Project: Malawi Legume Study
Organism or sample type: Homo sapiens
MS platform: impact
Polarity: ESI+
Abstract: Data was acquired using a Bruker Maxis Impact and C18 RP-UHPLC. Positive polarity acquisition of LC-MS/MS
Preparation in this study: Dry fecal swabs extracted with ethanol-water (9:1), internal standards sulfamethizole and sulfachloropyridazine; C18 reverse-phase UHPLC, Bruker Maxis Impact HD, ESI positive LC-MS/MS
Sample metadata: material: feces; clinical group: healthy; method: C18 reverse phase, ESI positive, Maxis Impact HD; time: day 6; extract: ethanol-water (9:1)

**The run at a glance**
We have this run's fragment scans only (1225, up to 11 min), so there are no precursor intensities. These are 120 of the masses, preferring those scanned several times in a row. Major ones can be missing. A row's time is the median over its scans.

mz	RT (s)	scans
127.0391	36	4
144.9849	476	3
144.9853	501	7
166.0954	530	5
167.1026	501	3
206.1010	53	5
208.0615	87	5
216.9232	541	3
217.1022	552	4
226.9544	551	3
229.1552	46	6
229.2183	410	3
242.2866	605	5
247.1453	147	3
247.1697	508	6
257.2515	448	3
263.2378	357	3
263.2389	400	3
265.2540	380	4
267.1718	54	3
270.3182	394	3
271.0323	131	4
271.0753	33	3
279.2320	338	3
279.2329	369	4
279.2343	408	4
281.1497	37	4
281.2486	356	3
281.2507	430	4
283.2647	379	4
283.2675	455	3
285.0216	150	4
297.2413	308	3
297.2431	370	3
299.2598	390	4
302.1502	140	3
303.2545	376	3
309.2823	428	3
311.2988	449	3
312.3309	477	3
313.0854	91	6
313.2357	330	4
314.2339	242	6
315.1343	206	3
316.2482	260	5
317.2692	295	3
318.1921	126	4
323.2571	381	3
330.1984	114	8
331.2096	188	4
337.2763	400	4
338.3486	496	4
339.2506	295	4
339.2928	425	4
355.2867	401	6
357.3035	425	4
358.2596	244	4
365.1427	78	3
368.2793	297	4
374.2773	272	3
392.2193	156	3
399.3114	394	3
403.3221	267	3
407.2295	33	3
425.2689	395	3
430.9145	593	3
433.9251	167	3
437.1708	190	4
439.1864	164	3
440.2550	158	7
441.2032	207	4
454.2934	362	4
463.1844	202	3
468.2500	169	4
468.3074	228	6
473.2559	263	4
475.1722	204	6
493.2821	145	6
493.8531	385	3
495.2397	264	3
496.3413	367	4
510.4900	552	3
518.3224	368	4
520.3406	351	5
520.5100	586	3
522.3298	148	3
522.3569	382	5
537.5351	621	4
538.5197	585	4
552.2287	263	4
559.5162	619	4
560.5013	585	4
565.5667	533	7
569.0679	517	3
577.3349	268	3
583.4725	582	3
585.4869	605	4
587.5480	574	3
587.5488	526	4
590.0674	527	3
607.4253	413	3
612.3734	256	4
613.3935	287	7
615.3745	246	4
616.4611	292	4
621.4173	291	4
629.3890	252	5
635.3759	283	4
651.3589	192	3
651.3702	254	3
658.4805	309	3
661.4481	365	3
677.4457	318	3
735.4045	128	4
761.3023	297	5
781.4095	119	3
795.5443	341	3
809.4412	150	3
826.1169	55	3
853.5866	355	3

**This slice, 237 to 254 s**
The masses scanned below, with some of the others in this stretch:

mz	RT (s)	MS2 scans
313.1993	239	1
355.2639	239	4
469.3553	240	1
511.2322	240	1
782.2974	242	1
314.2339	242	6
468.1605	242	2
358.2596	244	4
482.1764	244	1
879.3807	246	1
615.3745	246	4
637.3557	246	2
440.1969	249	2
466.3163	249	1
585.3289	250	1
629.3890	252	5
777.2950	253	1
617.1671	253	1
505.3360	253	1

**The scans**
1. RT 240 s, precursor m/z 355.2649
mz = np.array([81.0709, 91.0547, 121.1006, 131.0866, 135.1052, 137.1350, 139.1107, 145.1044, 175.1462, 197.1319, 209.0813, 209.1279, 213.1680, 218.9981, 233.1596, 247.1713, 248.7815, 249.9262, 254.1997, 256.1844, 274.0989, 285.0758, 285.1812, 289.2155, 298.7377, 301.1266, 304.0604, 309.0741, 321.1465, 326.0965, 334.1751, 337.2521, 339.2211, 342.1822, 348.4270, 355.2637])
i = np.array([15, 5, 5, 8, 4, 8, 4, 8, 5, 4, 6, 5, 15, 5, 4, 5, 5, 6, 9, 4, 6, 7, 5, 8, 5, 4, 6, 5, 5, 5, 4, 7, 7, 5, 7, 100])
Best ion formula, uncertain: C24H35O2+.

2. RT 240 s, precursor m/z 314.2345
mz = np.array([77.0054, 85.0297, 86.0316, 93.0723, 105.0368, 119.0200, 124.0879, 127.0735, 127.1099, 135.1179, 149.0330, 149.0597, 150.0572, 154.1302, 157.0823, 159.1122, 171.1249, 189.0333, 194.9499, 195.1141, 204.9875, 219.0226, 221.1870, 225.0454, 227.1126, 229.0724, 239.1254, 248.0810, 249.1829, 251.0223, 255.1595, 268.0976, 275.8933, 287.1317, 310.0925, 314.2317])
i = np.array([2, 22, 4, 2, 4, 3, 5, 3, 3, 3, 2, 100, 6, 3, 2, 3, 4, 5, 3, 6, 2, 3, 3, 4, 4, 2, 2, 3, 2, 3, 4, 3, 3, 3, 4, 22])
Composition C17H32NO4+; not identified further. A better scan would help confirm this. Confidence 0.92.
Peaks: 85.0297 C4H5O2+; 149.0597 C9H9O2+; 150.0572 C8H8NO2+; 314.2317 precursor

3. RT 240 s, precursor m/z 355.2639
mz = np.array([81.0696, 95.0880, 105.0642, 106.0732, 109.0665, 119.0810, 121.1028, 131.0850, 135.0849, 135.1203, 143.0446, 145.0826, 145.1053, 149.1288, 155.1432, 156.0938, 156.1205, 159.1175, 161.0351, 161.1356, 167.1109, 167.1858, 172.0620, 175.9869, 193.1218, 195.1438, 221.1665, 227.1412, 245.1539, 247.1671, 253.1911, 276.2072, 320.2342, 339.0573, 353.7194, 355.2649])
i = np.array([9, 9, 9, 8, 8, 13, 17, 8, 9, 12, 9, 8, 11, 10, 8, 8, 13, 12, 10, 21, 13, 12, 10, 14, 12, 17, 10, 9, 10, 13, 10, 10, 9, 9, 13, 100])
Composition C24H35O2+; not identified further. A better scan would help confirm this.

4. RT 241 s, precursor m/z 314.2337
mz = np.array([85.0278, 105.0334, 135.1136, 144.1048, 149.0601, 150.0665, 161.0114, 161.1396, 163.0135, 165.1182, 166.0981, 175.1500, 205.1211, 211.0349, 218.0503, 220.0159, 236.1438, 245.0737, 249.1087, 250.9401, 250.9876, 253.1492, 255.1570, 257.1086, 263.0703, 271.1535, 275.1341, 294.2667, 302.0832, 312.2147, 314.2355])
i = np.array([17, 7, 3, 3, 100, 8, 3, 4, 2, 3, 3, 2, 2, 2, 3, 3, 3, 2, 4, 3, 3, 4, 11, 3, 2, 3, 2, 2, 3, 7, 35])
Composition C17H32NO4+; not identified further. A better scan would help confirm this. Confidence 0.96.
Peaks: 85.0278 C4H5O2+; 105.0334 C7H5O+; 149.0601 C9H9O2+; 314.2355 precursor

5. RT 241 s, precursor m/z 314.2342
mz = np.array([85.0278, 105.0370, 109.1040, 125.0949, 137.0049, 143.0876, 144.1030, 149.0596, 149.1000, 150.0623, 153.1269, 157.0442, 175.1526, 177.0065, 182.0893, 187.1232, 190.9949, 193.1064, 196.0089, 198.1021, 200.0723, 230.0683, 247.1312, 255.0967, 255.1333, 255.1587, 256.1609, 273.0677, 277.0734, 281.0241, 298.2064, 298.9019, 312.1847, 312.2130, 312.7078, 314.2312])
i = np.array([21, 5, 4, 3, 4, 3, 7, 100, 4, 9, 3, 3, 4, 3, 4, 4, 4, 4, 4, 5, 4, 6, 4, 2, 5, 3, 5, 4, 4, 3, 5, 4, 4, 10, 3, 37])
Composition C17H32NO4+; not identified further. A better scan would help confirm this. Confidence 0.97.
Peaks: 85.0278 C4H5O2+; 144.1030 C7H14NO2+; 149.0596 C9H9O2+; 314.2312 precursor

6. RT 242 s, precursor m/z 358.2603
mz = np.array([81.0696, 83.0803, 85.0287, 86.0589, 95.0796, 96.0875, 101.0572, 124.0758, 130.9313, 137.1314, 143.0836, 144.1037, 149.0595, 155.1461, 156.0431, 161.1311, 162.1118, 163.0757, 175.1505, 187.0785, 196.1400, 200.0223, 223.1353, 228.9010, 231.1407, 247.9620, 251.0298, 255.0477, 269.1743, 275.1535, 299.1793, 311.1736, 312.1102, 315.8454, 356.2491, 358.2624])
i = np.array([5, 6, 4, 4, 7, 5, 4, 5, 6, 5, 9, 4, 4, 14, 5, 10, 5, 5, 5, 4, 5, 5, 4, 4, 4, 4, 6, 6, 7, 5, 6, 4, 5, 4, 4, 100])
Best ion formula, uncertain: C19H36NO5+. A better scan would help confirm this.

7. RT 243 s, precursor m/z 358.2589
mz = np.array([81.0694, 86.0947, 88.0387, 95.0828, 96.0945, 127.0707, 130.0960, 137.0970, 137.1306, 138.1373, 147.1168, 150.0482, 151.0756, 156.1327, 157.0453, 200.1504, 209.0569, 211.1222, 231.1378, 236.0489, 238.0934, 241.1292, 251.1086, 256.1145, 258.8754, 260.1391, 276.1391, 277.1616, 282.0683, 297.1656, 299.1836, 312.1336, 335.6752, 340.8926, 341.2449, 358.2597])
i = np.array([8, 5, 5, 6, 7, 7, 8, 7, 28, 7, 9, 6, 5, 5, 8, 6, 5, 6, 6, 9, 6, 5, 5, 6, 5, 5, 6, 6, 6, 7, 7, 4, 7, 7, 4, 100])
Best ion formula, uncertain: C19H36NO5+. A better scan would help confirm this.

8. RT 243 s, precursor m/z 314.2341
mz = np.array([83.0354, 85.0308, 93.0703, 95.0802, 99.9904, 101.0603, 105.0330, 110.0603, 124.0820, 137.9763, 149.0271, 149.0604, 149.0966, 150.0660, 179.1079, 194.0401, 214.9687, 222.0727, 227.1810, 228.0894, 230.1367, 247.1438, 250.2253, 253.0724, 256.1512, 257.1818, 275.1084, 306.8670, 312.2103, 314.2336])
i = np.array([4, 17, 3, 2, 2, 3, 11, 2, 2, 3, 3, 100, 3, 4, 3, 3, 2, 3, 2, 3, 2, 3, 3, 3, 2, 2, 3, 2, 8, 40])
Composition C17H32NO4+; not identified further. A better scan would help confirm this. Confidence 0.97.
Peaks: 105.0330 C7H5O+; 149.0604 C9H9O2+; 314.2336 precursor

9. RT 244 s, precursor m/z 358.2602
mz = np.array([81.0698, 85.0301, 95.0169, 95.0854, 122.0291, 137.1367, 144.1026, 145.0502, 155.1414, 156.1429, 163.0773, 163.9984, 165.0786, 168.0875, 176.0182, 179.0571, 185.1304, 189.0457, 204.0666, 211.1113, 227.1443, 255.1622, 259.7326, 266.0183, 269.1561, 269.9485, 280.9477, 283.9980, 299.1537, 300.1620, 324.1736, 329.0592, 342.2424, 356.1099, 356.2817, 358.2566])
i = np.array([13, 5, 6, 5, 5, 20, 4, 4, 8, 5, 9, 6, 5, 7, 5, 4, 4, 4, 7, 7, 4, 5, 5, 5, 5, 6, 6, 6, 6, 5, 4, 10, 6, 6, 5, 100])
Best ion formula, uncertain: C19H36NO5+. A better scan would help confirm this.

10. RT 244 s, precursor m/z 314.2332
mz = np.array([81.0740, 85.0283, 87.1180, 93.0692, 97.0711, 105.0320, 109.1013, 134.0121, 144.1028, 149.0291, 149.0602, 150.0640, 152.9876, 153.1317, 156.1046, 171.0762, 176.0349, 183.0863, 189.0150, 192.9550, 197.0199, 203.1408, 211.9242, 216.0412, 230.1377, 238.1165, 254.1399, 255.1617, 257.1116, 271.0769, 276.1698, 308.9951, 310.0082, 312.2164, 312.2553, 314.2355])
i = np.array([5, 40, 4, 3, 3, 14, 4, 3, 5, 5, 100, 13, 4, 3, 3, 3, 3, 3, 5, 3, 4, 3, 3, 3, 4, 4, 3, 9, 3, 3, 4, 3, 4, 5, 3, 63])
Composition C17H32NO4+; not identified further. A better scan would help confirm this. Confidence 0.96.
Peaks: 85.0283 C4H5O2+; 144.1028 C7H14NO2+; 149.0602 C9H9O2+; 255.1617 C14H23O4+ (C3H9N lost); 314.2355 precursor

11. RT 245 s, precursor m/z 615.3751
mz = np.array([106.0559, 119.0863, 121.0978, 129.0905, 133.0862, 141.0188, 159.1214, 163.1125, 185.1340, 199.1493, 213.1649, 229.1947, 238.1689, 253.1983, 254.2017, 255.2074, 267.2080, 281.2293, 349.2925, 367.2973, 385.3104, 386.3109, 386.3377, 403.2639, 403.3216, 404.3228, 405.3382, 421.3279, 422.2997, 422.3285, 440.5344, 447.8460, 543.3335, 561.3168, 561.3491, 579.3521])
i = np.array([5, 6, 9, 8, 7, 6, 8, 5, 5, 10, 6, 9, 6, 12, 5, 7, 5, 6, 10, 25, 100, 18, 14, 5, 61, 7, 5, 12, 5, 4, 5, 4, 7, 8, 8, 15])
C32H55O11+; most likely C32H54O11 as [M+H]+. No structure assigned. Confidence 0.75.
Peaks: 119.0863 C9H11+; 129.0905 C7H13O2+; 133.0862 C6H13O3+; 141.0188 C6H5O4+; 163.1125 C11H15O+; 185.1340 C14H17+; 199.1493 C15H19+; 213.1649 C16H21+; 229.1947 C17H25+; 253.1983 C19H25+; 281.2293 C21H29+; 349.2925 C19H41O5+; 385.3104 C26H41O2+; 403.3216 C26H43O3+; 405.3382 C26H45O3+; 543.3335 C32H47O7+; 561.3491 C32H49O8+ (3 H2O lost); 579.3521 C32H51O9+ (2 H2O lost)

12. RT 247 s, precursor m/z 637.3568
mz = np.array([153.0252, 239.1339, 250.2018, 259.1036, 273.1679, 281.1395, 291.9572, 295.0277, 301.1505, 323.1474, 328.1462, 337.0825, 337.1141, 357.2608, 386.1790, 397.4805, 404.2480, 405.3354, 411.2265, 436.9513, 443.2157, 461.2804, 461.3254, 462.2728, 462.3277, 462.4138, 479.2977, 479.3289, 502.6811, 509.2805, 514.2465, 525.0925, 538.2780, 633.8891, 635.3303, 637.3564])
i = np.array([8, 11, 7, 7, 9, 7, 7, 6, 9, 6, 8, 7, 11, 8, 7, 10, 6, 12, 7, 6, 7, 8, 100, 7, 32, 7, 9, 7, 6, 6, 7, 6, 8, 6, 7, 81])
Comes out with scan 11, and the two masses fit one molecule, C32H54O11, as [M+H]+ there and [M+Na]+ here. So this ion is probably C32H54NaO11+.
Peaks: 259.1036 C8H19O9+; 301.1505 C11H25O9+; 357.2608 C18H38NaO5+; 411.2265 C18H35O10+; 461.2804 C23H41O9+; 461.3254 C26H46NaO5+; 509.2805 C27H41O9+; 637.3564 precursor

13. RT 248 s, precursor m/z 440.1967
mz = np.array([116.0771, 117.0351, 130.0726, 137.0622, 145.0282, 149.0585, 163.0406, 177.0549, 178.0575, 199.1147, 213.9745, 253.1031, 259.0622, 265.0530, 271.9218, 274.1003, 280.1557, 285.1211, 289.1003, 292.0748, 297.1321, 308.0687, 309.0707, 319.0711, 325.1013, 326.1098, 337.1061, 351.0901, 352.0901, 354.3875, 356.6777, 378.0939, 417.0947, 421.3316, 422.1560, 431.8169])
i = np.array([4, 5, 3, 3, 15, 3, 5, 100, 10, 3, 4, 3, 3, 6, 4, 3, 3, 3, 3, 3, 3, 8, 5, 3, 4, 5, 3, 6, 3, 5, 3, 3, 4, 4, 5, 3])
Best ion formula, uncertain: C21H30NO9+. A better scan would help confirm this. Confidence 0.66.
Peaks: 117.0351 C8H5O+; 145.0282 C9H5O2+; 163.0406 C9H7O3+; 177.0549 C10H9O3+

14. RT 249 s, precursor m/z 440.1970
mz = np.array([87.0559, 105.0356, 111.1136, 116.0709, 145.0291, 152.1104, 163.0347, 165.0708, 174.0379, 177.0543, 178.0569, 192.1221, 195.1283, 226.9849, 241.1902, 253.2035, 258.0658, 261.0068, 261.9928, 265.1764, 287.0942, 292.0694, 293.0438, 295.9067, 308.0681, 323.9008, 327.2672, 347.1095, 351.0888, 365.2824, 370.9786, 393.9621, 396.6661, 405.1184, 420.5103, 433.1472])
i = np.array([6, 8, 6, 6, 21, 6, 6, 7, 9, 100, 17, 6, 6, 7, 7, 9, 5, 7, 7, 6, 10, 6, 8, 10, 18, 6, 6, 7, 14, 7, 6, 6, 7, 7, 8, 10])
Best ion formula, uncertain: C21H30NO9+. A better scan would help confirm this. Confidence 0.69.
Peaks: 105.0356 C7H5O+; 145.0291 C9H5O2+; 165.0708 C13H9+; 177.0543 C10H9O3+; 192.1221 C8H18NO4+; 292.0694 C10H14NO9+

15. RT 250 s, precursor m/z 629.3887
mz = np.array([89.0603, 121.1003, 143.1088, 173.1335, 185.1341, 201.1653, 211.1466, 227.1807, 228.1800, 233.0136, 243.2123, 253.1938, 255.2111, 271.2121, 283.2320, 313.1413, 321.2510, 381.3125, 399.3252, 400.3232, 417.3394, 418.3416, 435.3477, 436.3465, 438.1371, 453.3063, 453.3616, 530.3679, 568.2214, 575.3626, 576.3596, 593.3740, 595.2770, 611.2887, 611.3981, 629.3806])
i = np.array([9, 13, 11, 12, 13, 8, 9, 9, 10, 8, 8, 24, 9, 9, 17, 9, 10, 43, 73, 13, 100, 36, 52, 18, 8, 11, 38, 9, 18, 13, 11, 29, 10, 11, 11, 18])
Best ion formula, uncertain: C33H57O11+. A better scan would help confirm this. Confidence 0.77.
Possible structures for C33H56O11 [M+H]+ (probability): CC(CC(CC(C)(C)O)OC1OC(C(=O)O)C(O)C(O)C1O)C1CCC2C3C(O)CC4CC(O)CCC4(C)C3CC(O)C12C, p=0.16; none of these, p=0.84
Peaks: 89.0603 C4H9O2+; 121.1003 C9H13+; 143.1088 C8H15O2+; 173.1335 C13H17+; 185.1341 C14H17+; 201.1653 C15H21+; 227.1807 C17H23+; 243.2123 C18H27+; 253.1938 C19H25+; 255.2111 C19H27+; 313.1413 C19H21O4+; 399.3252 C27H43O2+; 417.3394 C27H45O3+; 435.3477 C27H47O4+; 453.3063 C22H45O9+; 453.3616 C27H49O5+; 575.3626 C33H51O8+ (3 H2O lost); 593.3740 C33H53O9+ (2 H2O lost)

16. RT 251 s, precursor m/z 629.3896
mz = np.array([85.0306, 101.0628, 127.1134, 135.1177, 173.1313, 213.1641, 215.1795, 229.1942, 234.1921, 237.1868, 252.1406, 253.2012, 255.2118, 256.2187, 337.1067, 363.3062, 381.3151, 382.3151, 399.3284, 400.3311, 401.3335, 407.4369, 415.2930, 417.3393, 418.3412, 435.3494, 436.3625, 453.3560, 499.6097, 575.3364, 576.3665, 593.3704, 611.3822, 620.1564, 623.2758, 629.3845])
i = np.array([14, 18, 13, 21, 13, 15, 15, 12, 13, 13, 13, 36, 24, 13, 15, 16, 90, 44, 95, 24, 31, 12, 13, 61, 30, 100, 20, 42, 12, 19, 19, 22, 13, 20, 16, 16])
Best ion formula, uncertain: C33H57O11+. A better scan would help confirm this.

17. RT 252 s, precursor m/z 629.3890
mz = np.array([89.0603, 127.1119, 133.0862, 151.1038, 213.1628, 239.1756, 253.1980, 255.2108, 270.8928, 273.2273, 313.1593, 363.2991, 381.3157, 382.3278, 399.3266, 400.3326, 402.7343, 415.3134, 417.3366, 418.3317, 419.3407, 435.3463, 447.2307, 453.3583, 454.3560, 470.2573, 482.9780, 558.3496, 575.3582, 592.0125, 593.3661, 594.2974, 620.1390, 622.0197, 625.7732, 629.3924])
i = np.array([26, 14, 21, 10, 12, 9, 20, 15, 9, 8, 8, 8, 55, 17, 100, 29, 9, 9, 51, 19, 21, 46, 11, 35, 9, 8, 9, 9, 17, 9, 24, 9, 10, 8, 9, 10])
Best ion formula, uncertain: C33H57O11+. A better scan would help confirm this. Confidence 0.86.
Possible structures for C33H56O11 [M+H]+ (probability): CC(CC(CC(C)(C)O)OC1OC(C(=O)O)C(O)C(O)C1O)C1CCC2C3C(O)CC4CC(O)CCC4(C)C3CC(O)C12C, p=0.12; none of these, p=0.88
Peaks: 89.0603 C4H9O2+; 127.1119 C8H15O+; 133.0862 C6H13O3+; 213.1628 C16H21+; 253.1980 C19H25+; 255.2108 C19H27+; 313.1593 C23H21O+; 399.3266 C27H43O2+; 417.3366 C27H45O3+; 419.3407 C23H47O6+; 435.3463 C27H47O4+; 453.3583 C27H49O5+; 575.3582 C33H51O8+ (3 H2O lost); 593.3661 C33H53O9+ (2 H2O lost); 629.3924 precursor

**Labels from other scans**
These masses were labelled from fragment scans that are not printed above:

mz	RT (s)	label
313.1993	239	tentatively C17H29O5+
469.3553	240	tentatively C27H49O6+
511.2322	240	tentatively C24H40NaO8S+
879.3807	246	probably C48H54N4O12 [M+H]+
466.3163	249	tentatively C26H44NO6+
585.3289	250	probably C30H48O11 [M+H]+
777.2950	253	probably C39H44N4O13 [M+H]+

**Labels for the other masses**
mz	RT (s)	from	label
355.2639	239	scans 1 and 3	tentatively C24H35O2+
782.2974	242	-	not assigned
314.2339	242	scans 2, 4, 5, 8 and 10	probably C17H32NO4+
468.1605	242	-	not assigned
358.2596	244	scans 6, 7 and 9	tentatively C19H36NO5+
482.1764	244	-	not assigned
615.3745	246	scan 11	probably C32H54O11 [M+H]+
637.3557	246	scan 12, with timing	probably [M+Na]+ of the molecule that gives 615.3745 (C32H54O11)
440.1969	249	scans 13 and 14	tentatively C21H30NO9+
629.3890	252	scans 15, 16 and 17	tentatively C33H57O11+
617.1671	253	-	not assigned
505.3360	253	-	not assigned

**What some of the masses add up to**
- At 246 s, 2 masses probably come from one molecule, C32H54O11: 615.3745 [M+H]+ and 637.3557 [M+Na]+.